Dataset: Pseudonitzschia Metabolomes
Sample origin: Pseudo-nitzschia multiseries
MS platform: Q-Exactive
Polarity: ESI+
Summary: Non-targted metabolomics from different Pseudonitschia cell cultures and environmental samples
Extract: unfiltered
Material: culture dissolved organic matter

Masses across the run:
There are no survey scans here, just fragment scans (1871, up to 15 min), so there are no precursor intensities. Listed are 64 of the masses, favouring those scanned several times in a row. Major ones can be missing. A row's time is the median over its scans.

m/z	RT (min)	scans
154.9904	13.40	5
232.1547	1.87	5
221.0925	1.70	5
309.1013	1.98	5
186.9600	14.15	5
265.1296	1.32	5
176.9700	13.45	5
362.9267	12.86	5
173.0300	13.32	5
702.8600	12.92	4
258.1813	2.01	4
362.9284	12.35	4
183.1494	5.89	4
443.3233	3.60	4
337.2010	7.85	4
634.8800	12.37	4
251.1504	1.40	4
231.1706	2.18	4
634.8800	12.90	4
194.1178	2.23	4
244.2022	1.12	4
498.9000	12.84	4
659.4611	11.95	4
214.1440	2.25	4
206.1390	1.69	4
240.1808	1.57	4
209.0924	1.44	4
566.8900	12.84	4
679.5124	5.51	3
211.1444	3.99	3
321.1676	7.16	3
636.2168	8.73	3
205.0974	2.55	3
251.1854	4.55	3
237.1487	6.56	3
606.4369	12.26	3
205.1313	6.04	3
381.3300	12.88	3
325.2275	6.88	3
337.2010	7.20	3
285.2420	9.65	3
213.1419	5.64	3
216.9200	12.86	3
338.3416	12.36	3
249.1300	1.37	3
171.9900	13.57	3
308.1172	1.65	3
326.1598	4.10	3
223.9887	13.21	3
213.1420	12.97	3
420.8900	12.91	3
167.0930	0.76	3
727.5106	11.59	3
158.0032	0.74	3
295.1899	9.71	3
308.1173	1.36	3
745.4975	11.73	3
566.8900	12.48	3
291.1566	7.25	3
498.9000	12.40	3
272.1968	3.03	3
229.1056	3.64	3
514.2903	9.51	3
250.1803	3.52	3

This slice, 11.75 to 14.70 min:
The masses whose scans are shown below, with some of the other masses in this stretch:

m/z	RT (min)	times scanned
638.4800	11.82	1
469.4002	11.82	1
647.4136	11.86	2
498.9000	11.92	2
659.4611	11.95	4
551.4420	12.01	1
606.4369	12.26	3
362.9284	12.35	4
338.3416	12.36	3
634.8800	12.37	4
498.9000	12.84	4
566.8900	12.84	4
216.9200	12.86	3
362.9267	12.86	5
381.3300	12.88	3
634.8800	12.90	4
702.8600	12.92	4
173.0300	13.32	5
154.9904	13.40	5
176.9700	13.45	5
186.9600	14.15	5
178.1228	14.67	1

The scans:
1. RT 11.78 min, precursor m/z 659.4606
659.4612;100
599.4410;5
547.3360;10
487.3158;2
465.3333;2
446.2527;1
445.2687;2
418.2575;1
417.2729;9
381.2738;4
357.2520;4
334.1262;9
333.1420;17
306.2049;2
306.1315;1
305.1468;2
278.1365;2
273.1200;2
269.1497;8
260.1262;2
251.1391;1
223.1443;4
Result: Likely formula C36H64N2O7 ([M+Na]+, ion C36H64N2NaO7+). Estimated probability 0.91. Likely class: Carboxylic acids and derivatives.
Fragment ions:
- m/z 659.4612 C36H64N2NaO7+ precursor
- m/z 599.4410 C34H60N2NaO5+ (C2H4O2 lost)
- m/z 547.3360 C28H48N2NaO7+
- m/z 487.3158 C26H44N2NaO5+
- m/z 446.2527 C23H37NNaO6+
- m/z 445.2687 C23H38N2NaO5+
- m/z 418.2575 C22H37NNaO5+
- m/z 417.2729 C22H38N2NaO4+
- m/z 381.2738 C19H38N2NaO4+
- m/z 357.2520 C20H34N2NaO2+
- m/z 334.1262 C15H21NNaO6+
- m/z 333.1420 C15H22N2NaO5+
- m/z 306.2049 C16H29NNaO3+
- m/z 306.1315 C14H21NNaO5+
- m/z 305.1468 C14H22N2NaO4+
- m/z 278.1365 C13H21NNaO4+
- m/z 269.1497 C13H21N2O4+
- m/z 260.1262 C13H19NNaO3+
- m/z 251.1391 C13H19N2O3+
- m/z 223.1443 C12H19N2O2+

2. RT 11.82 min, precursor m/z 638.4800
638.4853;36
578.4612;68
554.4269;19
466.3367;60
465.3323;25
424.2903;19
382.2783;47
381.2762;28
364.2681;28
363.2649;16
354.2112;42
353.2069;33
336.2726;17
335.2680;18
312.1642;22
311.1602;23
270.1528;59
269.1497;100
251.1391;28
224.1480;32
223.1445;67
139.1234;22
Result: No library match. Formula: undetermined. By mass alone: 139.1234 C8H15N2+.

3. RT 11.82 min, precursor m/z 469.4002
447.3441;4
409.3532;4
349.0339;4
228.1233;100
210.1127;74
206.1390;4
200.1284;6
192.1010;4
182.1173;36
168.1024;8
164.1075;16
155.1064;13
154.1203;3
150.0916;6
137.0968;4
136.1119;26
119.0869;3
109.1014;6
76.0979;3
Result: Formula C27H52N2O4 ([M+H]+), rings plus double bonds: 3. No structure assigned.
Fragment ions:
- m/z 228.1233 C11H18NO4+
- m/z 210.1127 C11H16NO3+
- m/z 206.1390 C9H20NO4+
- m/z 200.1284 C10H18NO3+
- m/z 182.1173 C10H16NO2+
- m/z 168.1024 C9H14NO2+
- m/z 164.1075 C10H14NO+
- m/z 155.1064 C9H15O2+
- m/z 150.0916 C9H12NO+
- m/z 136.1119 C9H14N+
- m/z 109.1014 C8H13+

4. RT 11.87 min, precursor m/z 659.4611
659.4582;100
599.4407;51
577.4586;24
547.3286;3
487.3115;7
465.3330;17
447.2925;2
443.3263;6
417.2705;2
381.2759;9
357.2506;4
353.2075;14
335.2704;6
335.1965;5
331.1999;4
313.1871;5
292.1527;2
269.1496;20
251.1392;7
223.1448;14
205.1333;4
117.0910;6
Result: Likely formula C36H64N2O7 ([M+Na]+, ion C36H64N2NaO7+). Estimated probability 0.94.
Fragment ions:
- m/z 659.4582 C36H64N2NaO7+ precursor
- m/z 599.4407 C34H60N2NaO5+ (C2H4O2 lost)
- m/z 577.4586 C34H61N2O5+ (C2H3NaO2 lost)
- m/z 357.2506 C20H34N2NaO2+
- m/z 353.2075 C18H29N2O5+
- m/z 335.1965 C18H27N2O4+
- m/z 331.1999 C17H28N2NaO3+
- m/z 269.1496 C13H21N2O4+
- m/z 251.1392 C13H19N2O3+
- m/z 223.1448 C12H19N2O2+
- m/z 205.1333 C12H17N2O+
- m/z 117.0910 C6H13O2+

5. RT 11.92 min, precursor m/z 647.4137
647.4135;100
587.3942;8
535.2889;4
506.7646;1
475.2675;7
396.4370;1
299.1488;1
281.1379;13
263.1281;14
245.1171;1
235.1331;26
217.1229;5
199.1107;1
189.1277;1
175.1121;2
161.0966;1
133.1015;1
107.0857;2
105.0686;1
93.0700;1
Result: Ion formula probably C35H60NaO9+. Estimated probability 0.76.
Fragment ions:
- m/z 647.4135 C35H60NaO9+ precursor
- m/z 535.2889 C27H44NaO9+
- m/z 475.2675 C25H40NaO7+
- m/z 299.1488 C15H23O6+
- m/z 281.1379 C15H21O5+
- m/z 263.1281 C15H19O4+
- m/z 235.1331 C14H19O3+
- m/z 217.1229 C14H17O2+
- m/z 189.1277 C13H17O+
- m/z 175.1121 C12H15O+
- m/z 161.0966 C11H13O+
- m/z 107.0857 C8H11+
- m/z 93.0700 C7H9+

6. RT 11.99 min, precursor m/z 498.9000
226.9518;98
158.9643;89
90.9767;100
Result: Likely salt cluster ion. Estimated probability 0.96.

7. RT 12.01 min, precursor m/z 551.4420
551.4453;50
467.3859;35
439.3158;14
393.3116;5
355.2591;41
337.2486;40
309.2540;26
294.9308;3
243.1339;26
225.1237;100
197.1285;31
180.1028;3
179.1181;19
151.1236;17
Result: Ion formula probably C32H59N2O5+. Estimated probability 0.76. Likely class: Carboxylic acids and derivatives.
Fragment ions:
- m/z 551.4453 C32H59N2O5+ precursor
- m/z 467.3859 C27H51N2O4+ (C5H8O lost)
- m/z 439.3158 C24H43N2O5+
- m/z 393.3116 C23H41N2O3+
- m/z 355.2591 C19H35N2O4+
- m/z 337.2486 C19H33N2O3+
- m/z 309.2540 C18H33N2O2+
- m/z 243.1339 C11H19N2O4+
- m/z 225.1237 C11H17N2O3+
- m/z 197.1285 C10H17N2O2+
- m/z 179.1181 C10H15N2O+
- m/z 151.1236 C9H15N2+

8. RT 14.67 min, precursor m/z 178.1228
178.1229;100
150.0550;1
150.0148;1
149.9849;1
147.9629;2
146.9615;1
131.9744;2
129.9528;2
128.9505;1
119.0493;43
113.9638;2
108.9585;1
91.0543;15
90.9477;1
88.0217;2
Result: The ion is C11H16NO+. Estimated probability 1.00.
Fragment ions:
- m/z 178.1229 C11H16NO+ precursor
- m/z 119.0493 C8H7O+ (C3H9N lost)
- m/z 91.0543 C7H7+ (C4H9NO lost)
Chance of each structure for C11H16NO [M]+:
- [(E)-2-(4-hydroxyphenyl)ethenyl]-trimethylazanium, C[N+](C)(C)C=Cc1ccc(O)cc1: 0.12
- trimethyl(phenacyl)azanium, C[N+](C)(C)CC(=O)c1ccccc1: 0.10
- trimethyl-(4-methylbenzoyl)azanium, Cc1ccc(C(=O)[N+](C)(C)C)cc1: 0.06
- (2-formylphenyl)methyl-trimethylazanium, C[N+](C)(C)Cc1ccccc1C=O: 0.05
- other: 0.67

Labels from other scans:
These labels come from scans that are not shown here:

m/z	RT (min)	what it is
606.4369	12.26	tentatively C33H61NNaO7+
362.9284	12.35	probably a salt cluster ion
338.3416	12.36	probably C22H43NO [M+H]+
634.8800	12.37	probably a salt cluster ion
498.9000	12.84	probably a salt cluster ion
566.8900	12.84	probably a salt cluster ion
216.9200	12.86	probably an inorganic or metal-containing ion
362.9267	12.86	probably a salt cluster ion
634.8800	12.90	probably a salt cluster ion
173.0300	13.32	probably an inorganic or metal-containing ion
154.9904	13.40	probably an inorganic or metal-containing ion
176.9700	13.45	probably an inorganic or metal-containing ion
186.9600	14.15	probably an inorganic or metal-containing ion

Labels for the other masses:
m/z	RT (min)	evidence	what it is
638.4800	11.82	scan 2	unassigned
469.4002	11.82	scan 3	probably C27H52N2O4 [M+H]+
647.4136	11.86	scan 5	tentatively C35H60NaO9+
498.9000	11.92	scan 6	probably a salt cluster ion
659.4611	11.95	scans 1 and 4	probably C36H64N2O7 [M+Na]+
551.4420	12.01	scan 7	tentatively C32H59N2O5+
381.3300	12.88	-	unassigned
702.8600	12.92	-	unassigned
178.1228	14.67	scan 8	C11H16NO+